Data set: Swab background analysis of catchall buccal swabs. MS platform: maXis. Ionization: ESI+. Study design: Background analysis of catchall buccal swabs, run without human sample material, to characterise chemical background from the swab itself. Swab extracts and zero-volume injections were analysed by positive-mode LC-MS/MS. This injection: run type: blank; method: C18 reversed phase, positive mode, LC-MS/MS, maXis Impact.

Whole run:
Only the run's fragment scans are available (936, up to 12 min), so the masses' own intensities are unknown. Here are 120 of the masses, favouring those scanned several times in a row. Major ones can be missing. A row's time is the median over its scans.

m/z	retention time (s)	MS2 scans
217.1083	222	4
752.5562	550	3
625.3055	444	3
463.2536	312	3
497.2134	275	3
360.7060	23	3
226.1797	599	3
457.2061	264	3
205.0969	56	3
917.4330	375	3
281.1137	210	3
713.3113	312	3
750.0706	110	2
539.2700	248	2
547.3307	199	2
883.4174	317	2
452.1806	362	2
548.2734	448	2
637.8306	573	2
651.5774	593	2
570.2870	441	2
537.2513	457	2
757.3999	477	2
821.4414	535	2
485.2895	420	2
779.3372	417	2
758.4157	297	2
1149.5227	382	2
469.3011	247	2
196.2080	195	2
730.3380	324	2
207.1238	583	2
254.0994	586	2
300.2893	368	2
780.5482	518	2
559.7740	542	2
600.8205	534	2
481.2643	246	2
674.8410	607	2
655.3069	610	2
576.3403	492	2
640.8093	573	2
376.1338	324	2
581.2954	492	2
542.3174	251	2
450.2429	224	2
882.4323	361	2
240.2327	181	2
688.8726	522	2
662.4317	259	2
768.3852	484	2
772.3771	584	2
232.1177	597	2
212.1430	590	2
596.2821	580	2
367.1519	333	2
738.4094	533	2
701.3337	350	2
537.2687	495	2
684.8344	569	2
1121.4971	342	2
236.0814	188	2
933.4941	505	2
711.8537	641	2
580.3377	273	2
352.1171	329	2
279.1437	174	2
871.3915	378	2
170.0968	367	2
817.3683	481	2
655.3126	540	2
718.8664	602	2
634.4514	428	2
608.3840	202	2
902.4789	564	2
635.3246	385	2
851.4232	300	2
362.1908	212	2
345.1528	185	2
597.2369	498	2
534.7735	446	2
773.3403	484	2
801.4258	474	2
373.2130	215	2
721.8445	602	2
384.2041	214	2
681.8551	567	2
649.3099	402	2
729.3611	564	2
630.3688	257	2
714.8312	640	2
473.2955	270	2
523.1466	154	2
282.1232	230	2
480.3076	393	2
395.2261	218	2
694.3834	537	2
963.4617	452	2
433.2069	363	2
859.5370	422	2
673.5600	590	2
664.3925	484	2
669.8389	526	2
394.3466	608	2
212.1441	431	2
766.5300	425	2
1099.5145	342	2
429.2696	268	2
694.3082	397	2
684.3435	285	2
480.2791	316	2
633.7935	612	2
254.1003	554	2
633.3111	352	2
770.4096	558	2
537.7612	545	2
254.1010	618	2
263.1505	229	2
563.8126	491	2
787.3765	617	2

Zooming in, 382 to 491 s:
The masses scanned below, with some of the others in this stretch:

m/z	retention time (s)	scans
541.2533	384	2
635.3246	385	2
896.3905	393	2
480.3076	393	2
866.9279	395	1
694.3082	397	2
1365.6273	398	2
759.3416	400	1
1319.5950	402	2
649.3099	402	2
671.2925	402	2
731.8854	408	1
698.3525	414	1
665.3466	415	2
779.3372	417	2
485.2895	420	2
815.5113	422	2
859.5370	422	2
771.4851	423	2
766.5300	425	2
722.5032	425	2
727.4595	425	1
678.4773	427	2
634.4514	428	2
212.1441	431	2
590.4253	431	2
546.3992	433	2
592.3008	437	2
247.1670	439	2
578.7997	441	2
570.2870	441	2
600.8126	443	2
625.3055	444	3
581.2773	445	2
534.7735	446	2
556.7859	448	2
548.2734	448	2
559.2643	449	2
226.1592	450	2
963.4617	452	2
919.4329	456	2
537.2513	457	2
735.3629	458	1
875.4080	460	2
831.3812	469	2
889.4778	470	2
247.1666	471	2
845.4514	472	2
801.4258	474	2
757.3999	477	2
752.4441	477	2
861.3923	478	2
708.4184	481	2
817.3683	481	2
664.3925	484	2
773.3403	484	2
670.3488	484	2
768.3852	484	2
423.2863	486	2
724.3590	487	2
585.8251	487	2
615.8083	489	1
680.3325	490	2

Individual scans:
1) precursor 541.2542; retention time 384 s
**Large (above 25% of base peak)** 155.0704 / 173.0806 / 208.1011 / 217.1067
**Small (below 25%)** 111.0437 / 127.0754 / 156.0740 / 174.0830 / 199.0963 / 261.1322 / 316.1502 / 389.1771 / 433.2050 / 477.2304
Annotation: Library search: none. Formula candidates: C29H37N2O8+ 0.09.

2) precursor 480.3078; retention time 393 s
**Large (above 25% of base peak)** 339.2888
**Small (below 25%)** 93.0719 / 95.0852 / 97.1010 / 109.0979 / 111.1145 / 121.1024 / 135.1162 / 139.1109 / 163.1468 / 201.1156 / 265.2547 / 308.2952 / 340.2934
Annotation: Fragments are those of a lysophosphatidylethanolamine. Mass fits LPE 18:1, C23H46NO7P, as [M+H]+.
Peak formulas, by exact mass:
  m/z 93.0719 C7H9+
  m/z 95.0852 C7H11+
  m/z 97.1010 C7H13+
  m/z 121.1024 C9H13+
  m/z 135.1162 C10H15+
  m/z 139.1109 C9H15O+
  m/z 163.1468 C12H19+
  m/z 265.2547 C18H33O+
  m/z 308.2952 C20H38NO+
  m/z 339.2888 C21H39O3+

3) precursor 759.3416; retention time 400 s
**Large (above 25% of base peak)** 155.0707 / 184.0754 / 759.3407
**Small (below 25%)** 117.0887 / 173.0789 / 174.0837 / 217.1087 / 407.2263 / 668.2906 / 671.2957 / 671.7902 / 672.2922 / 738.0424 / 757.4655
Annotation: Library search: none. Formula: undetermined.

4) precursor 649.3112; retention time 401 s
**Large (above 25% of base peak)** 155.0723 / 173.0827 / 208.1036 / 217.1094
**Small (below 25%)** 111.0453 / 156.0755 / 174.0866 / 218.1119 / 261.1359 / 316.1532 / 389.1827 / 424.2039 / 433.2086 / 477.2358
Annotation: Ion formula probably C30H49O15+. Estimated probability 0.66.
Ranked candidates for C30H48O15 [M+H]+:
  O=C1CCCCC(=O)OCCOCCOC(=O)CCCCC(=O)OCCOCCOC(=O)CCCCC(=O)OCCOCCO1 (in silico) (0.22)
  not listed (0.78)
Peak formulas, by exact mass:
  m/z 111.0453 C6H7O2+
  m/z 155.0723 C8H11O3+
  m/z 173.0827 C8H13O4+
  m/z 217.1094 C10H17O5+
  m/z 261.1359 C12H21O6+
  m/z 389.1827 C18H29O9+
  m/z 433.2086 C20H33O10+
  m/z 477.2358 C22H37O11+

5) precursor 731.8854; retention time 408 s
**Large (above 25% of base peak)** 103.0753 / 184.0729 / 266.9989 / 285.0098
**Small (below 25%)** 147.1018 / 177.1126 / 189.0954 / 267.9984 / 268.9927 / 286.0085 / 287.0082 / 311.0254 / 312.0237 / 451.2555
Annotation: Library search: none. Formula: undetermined.

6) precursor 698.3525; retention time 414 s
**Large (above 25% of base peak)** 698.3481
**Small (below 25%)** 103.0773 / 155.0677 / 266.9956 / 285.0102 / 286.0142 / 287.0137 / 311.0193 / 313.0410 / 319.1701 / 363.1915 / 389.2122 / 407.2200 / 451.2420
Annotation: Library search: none. Formula: undetermined. Fragments with one fitting formula: 103.0773 C5H11O2+.

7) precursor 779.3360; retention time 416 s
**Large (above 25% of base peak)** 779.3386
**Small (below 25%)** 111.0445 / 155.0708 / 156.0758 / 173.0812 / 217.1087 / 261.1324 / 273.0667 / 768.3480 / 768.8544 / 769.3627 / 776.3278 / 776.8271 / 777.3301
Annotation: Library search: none. Formula: undetermined.

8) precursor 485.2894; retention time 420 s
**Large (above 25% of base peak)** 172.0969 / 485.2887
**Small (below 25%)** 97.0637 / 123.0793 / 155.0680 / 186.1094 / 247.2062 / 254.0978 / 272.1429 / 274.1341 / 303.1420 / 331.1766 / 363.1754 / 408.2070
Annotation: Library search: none. Formula: undetermined.

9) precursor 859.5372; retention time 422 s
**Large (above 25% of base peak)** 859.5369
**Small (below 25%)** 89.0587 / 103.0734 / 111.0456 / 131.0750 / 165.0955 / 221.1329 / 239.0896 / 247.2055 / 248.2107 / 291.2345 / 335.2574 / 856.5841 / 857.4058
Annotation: Likely formula C43H80O15 ([M+Na]+, ion C43H80NaO15+). Another ion of the same compound would help confirm this. Estimated probability 0.74.
Peak formulas, by exact mass:
  m/z 89.0587 C4H9O2+
  m/z 111.0456 C6H7O2+
  m/z 291.2345 C19H31O2+
  m/z 859.5369 C43H80NaO15+ precursor

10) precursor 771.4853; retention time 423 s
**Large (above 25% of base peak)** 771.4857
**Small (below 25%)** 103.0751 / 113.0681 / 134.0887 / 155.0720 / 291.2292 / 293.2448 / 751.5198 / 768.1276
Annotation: Ion formula probably C39H72NaO13+. Another ion of the same compound would help confirm this. Estimated probability 0.72.
Peak formulas, by exact mass:
  m/z 103.0751 C5H11O2+
  m/z 155.0720 C8H11O3+
  m/z 771.4857 C39H72NaO13+ precursor

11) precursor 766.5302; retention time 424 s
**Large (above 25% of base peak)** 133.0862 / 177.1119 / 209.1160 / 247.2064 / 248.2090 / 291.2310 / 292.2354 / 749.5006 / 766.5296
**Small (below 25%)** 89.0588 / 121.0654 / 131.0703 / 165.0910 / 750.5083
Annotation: The ion is C39H76NO13+. Estimated probability 0.97. Class: Phenol ethers.
Peak formulas, by exact mass:
  m/z 89.0588 C4H9O2+
  m/z 121.0654 C8H9O+
  m/z 131.0703 C6H11O3+
  m/z 133.0862 C6H13O3+
  m/z 165.0910 C10H13O2+
  m/z 177.1119 C8H17O4+
  m/z 209.1160 C12H17O3+
  m/z 247.2064 C17H27O+
  m/z 291.2310 C19H31O2+
  m/z 749.5006 C39H73O13+ (loss of NH3)
  m/z 750.5083 C38H72NO13+ (loss of CH4)
  m/z 766.5296 C39H76NO13+ precursor

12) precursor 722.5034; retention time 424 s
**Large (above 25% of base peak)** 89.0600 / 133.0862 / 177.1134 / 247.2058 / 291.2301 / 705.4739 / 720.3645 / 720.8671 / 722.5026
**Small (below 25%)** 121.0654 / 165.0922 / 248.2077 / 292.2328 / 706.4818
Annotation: Tentatively CCCCCCCCCc1ccc(OCCOCCOCCOCCOCCOCCOCCOCCOCCOCCOCCO)cc1 or a related isomer (C37H68O12, [M+NH4]+). Estimated probability 0.52.
Ranked candidates for C37H68O12 [M+NH4]+:
  CCCCCCCCCc1ccc(OCCOCCOCCOCCOCCOCCOCCOCCOCCOCCOCCO)cc1 (0.27)
  CCCCCCC(C)(C)c1ccc(OCCOCCOCCOCCOCCOCCOCCOCCOCCOCCOCCO)cc1 (0.14)
  CCC(C)CCC(CC)c1ccc(OCCOCCOCCOCCOCCOCCOCCOCCOCCOCCOCCO)cc1 (0.03)
  not listed (0.56)
Peak formulas, by exact mass:
  m/z 89.0600 C4H9O2+
  m/z 121.0654 C8H9O+
  m/z 133.0862 C6H13O3+
  m/z 165.0922 C10H13O2+
  m/z 177.1134 C8H17O4+
  m/z 247.2058 C17H27O+
  m/z 291.2301 C19H31O2+
  m/z 705.4739 C37H69O12+ (loss of NH3)
  m/z 706.4818 C36H68NO12+ (loss of CH4)
  m/z 722.5026 C37H72NO12+ precursor

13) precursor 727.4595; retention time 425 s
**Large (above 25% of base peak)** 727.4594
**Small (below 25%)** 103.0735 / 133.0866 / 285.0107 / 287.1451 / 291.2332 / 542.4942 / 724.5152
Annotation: Elutes with scan 12, and together they fit one molecule, C37H68O12, as [M+NH4]+ there and [M+Na]+ here. Tentatively CCCCCCCCCc1ccc(OCCOCCOCCOCCOCCOCCOCCOCCOCCOCCOCCO)cc1 or a related isomer (C37H68O12, [M+Na]+). Another ion of the same compound would help confirm this. Estimated probability 0.51.
Peak formulas, by exact mass:
  m/z 133.0866 C6H13O3+
  m/z 285.0107 C7H9O12+
  m/z 727.4594 C37H68NaO12+ precursor

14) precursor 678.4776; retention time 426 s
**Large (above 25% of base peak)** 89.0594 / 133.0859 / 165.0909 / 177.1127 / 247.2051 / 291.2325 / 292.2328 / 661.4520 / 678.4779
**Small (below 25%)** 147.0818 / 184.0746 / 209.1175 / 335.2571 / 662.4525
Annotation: Ion formula probably C35H68NO11+. Estimated probability 0.78.
Peak formulas, by exact mass:
  m/z 89.0594 C4H9O2+
  m/z 133.0859 C6H13O3+
  m/z 147.0818 C10H11O+
  m/z 165.0909 C10H13O2+
  m/z 177.1127 C8H17O4+
  m/z 184.0746 C12H10NO+
  m/z 209.1175 C12H17O3+
  m/z 247.2051 C17H27O+
  m/z 291.2325 C19H31O2+
  m/z 335.2571 C21H35O3+
  m/z 661.4520 C35H65O11+ (loss of NH3)
  m/z 678.4779 C35H68NO11+ precursor

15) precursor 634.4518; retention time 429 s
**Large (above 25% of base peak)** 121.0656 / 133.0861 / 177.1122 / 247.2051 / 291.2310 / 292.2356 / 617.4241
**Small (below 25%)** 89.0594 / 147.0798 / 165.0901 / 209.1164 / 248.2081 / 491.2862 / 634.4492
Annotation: Tentatively Nonoxynol-9, CCCCCCCCCc1ccc(OCCOCCOCCOCCOCCOCCOCCOCCOCCO)cc1 (C33H60O10, [M+NH4]+). Estimated probability 0.53.
Ranked candidates for C33H60O10 [M+NH4]+:
  Nonoxynol-9, CCCCCCCCCc1ccc(OCCOCCOCCOCCOCCOCCOCCOCCOCCO)cc1 (0.53)
  CCC(C)CCC(CC)c1ccc(OCCOCCOCCOCCOCCOCCOCCOCCOCCO)cc1 (0.07)
  CCC(C)CC(C)(CC)c1ccc(OCCOCCOCCOCCOCCOCCOCCOCCOCCO)cc1 (0.06)
  CCCCCCC(C)(C)c1ccc(OCCOCCOCCOCCOCCOCCOCCOCCOCCO)cc1 (0.05)
  not listed (0.29)
Peak formulas, by exact mass:
  m/z 89.0594 C4H9O2+
  m/z 121.0656 C8H9O+
  m/z 133.0861 C6H13O3+
  m/z 147.0798 C10H11O+
  m/z 165.0901 C10H13O2+
  m/z 177.1122 C8H17O4+
  m/z 209.1164 C12H17O3+
  m/z 247.2051 C17H27O+
  m/z 291.2310 C19H31O2+
  m/z 491.2862 C24H43O10+
  m/z 617.4241 C33H61O10+ (loss of NH3)
  m/z 634.4492 C33H64NO10+ precursor

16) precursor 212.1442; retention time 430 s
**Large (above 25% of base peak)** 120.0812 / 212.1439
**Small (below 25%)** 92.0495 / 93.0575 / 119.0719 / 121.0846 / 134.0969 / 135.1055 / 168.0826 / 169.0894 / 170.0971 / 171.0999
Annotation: Tentatively N-phenyl-4-propan-2-ylaniline, CC(C)c1ccc(Nc2ccccc2)cc1 (C15H17N, [M+H]+). Estimated probability 0.67.
Ranked candidates for C15H17N [M+H]+:
  N-phenyl-4-propan-2-ylaniline, CC(C)c1ccc(Nc2ccccc2)cc1 (0.67)
  not listed (0.33)
Peak formulas, by exact mass:
  m/z 120.0812 C8H10N+ (loss of C7H8)
  m/z 168.0826 C12H10N+ (loss of C3H8)
  m/z 170.0971 C12H12N+ (loss of C3H6)
  m/z 212.1439 C15H18N+ precursor

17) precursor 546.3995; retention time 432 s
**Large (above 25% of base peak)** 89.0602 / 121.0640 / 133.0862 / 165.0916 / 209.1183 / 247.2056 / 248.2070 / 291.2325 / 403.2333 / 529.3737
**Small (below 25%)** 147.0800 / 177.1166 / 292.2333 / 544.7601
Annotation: The ion is C29H56NO8+. Estimated probability 1.00.
Peak formulas, by exact mass:
  m/z 121.0640 C8H9O+
  m/z 147.0800 C10H11O+
  m/z 165.0916 C10H13O2+
  m/z 209.1183 C12H17O3+
  m/z 247.2056 C17H27O+
  m/z 291.2325 C19H31O2+
  m/z 403.2333 C20H35O8+
  m/z 529.3737 C29H53O8+ (loss of NH3)

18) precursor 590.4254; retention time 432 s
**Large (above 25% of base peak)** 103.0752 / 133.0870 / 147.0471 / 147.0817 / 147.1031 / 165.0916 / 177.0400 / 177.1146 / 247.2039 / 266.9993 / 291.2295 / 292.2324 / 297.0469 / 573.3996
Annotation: Ion formula probably C31H60NO9+. Estimated probability 0.75.
Peak formulas, by exact mass:
  m/z 103.0752 C5H11O2+
  m/z 147.0817 C10H11O+
  m/z 147.1031 C7H15O3+
  m/z 165.0916 C10H13O2+
  m/z 177.0400 C6H9O6+
  m/z 247.2039 C17H27O+
  m/z 291.2295 C19H31O2+
  m/z 573.3996 C31H57O9+ (loss of NH3)

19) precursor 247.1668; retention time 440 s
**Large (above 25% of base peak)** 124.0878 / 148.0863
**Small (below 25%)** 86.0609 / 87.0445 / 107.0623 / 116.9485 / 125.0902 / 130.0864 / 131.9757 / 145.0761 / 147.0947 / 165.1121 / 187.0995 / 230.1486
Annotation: Ion formula probably C12H19N6+. A better scan would help confirm this. Estimated probability 0.83.
Peak formulas, by exact mass:
  m/z 107.0623 C6H7N2+
  m/z 124.0878 C6H10N3+
  m/z 145.0761 C9H9N2+
  m/z 148.0863 C8H10N3+ (loss of C4H9N3)
  m/z 165.1121 C8H13N4+ (loss of C4H6N2)
  m/z 187.0995 C10H11N4+ (loss of C2H8N2)

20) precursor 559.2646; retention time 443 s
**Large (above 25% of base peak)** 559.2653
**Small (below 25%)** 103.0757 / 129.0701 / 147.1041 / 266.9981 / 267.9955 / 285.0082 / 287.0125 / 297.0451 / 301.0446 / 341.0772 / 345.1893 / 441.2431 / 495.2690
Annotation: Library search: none. Formula candidates: C29H39N2O9+ 0.09.

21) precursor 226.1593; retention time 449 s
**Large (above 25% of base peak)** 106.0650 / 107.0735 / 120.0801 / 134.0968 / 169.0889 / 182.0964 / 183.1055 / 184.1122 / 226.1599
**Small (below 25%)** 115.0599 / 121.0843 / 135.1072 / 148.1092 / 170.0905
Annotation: The ion is C16H20N+. Estimated probability 1.00.
Peak formulas, by exact mass:
  m/z 106.0650 C7H8N+
  m/z 120.0801 C8H10N+
  m/z 134.0968 C9H12N+ (loss of C7H8)
  m/z 182.0964 C13H12N+ (loss of C3H8)
  m/z 184.1122 C13H14N+ (loss of C3H6)
  m/z 226.1599 C16H20N+ precursor

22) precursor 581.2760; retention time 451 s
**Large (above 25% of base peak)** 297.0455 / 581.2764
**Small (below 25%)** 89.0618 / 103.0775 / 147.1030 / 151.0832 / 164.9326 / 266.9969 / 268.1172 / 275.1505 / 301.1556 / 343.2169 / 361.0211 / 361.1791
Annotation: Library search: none. Formula: undetermined. Fragments with one fitting formula: 89.0618 C4H9O2+. Often a marker: 89.0618 (polyethylene glycol unit); isomers are possible.

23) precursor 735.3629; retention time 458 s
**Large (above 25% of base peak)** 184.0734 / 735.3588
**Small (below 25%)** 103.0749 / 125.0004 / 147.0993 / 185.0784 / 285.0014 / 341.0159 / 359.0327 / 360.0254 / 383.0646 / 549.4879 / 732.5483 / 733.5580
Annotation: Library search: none. Formula: undetermined.

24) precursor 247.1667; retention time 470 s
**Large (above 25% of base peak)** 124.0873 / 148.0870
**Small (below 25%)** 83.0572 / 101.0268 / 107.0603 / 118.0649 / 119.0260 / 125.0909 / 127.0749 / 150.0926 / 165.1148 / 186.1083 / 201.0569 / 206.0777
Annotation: Ion formula probably C12H19N6+. Estimated probability 0.74.
Peak formulas, by exact mass:
  m/z 107.0603 C6H7N2+
  m/z 118.0649 C8H8N+
  m/z 124.0873 C6H10N3+
  m/z 148.0870 C8H10N3+ (loss of C4H9N3)
  m/z 165.1148 C8H13N4+ (loss of C4H6N2)

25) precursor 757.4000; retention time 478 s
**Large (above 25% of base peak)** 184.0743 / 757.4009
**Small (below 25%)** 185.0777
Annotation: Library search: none. Formula: undetermined.

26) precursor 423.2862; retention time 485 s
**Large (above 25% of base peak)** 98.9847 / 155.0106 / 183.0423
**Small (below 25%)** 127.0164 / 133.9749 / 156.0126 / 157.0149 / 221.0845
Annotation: Tentatively the lipid LPA O-18:1 (C21H43O6P, [M+H]+). Estimated probability 0.65.
Peak formulas, by exact mass:
  m/z 98.9847 H4O4P+
  m/z 155.0106 C3H8O5P+

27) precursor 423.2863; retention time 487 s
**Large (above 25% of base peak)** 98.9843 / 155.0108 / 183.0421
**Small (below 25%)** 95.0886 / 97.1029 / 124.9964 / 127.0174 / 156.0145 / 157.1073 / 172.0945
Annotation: Tentatively the lipid LPA O-18:1 (C21H43O6P, [M+H]+). Estimated probability 0.65.
Peak formulas, by exact mass:
  m/z 97.1029 C7H13+
  m/z 98.9843 H4O4P+
  m/z 155.0108 C3H8O5P+
  m/z 183.0421 C5H12O5P+

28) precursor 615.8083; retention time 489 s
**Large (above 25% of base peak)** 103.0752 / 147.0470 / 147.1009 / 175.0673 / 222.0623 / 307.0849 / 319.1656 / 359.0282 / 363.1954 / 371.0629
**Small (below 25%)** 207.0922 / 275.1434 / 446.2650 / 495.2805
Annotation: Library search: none. Formula: undetermined.

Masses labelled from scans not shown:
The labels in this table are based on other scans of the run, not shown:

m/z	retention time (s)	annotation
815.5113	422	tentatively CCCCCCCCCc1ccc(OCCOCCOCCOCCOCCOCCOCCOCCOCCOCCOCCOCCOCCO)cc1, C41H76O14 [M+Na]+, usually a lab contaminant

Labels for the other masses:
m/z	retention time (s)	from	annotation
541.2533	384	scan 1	unlabelled
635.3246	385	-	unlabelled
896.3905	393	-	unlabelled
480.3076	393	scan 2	LPE 18:1, C23H46NO7P [M+H]+
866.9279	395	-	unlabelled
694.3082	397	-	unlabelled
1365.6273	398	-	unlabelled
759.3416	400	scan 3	unlabelled
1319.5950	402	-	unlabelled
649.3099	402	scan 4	tentatively C30H49O15+
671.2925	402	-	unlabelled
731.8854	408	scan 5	unlabelled
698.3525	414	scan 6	unlabelled
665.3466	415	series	likely an ethoxylated polymer, in a series 44.026 Da apart in neutral mass
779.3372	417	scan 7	unlabelled
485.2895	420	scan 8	unlabelled
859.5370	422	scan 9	probably C43H80O15 [M+Na]+
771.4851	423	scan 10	tentatively C39H72NaO13+
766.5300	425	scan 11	C39H76NO13+, in a PEG-type series, so probably a contaminant
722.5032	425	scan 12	tentatively CCCCCCCCCc1ccc(OCCOCCOCCOCCOCCOCCOCCOCCOCCOCCOCCO)cc1 or an isomer, C37H68O12 [M+NH4]+, usually a lab contaminant
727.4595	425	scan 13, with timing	probably [M+Na]+ of the molecule that gives 722.5032 (C37H68O12), usually a lab contaminant
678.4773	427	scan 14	tentatively C35H68NO11+, in a PEG-type series, so probably a contaminant
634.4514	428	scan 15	tentatively Nonoxynol-9, C33H60O10 [M+NH4]+, usually a lab contaminant
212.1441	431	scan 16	tentatively N-phenyl-4-propan-2-ylaniline, C15H17N [M+H]+, usually a lab contaminant
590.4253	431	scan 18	tentatively C31H60NO9+, in a PEG-type series, so probably a contaminant
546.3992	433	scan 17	C29H56NO8+, in a PEG-type series, so probably a contaminant
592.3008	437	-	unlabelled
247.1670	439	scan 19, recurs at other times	tentatively C12H19N6+ (perhaps background, or a peak's tail)
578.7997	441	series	likely an ethoxylated polymer, in a series 44.026 Da apart in neutral mass
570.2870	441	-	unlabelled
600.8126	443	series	likely an ethoxylated polymer, in a series 44.026 Da apart in neutral mass
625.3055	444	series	likely an ethoxylated polymer, in a series 44.026 Da apart in neutral mass
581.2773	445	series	likely an ethoxylated polymer, in a series 44.026 Da apart in neutral mass
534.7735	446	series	likely an ethoxylated polymer, in a series 44.026 Da apart in neutral mass
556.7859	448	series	likely an ethoxylated polymer, in a series 44.026 Da apart in neutral mass
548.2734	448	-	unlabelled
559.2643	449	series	likely an ethoxylated polymer, in a series 44.026 Da apart in neutral mass
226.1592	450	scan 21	C16H20N+
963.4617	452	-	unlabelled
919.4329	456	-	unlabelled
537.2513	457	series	likely an ethoxylated polymer, in a series 44.026 Da apart in neutral mass
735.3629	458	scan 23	unlabelled
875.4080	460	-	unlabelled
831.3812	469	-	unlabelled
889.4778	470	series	likely an ethoxylated polymer, in a series 44.026 Da apart in neutral mass
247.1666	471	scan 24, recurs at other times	tentatively C12H19N6+ (perhaps background, or a peak's tail)
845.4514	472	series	likely an ethoxylated polymer, in a series 44.026 Da apart in neutral mass
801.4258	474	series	likely an ethoxylated polymer, in a series 44.026 Da apart in neutral mass
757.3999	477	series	likely an ethoxylated polymer, in a series 44.026 Da apart in neutral mass
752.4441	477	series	likely an ethoxylated polymer, in a series 44.026 Da apart in neutral mass
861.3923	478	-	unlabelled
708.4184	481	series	likely an ethoxylated polymer, in a series 44.026 Da apart in neutral mass
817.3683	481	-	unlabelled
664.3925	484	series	likely an ethoxylated polymer, in a series 44.026 Da apart in neutral mass
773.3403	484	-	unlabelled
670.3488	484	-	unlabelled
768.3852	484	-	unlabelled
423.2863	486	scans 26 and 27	tentatively LPA O-18:1, C21H43O6P [M+H]+
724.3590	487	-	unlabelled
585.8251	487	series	likely an ethoxylated polymer, in a series 44.026 Da apart in neutral mass
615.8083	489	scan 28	unlabelled
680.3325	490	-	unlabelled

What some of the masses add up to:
- At 425 s, 2 masses probably come from one molecule, tentatively CCCCCCCCCc1ccc(OCCOCCOCCOCCOCCOCCOCCOCCOCCOCCOCCO)cc1 or an isomer (C37H68O12), usually a lab contaminant: 722.5032 [M+NH4]+ and 727.4595 [M+Na]+.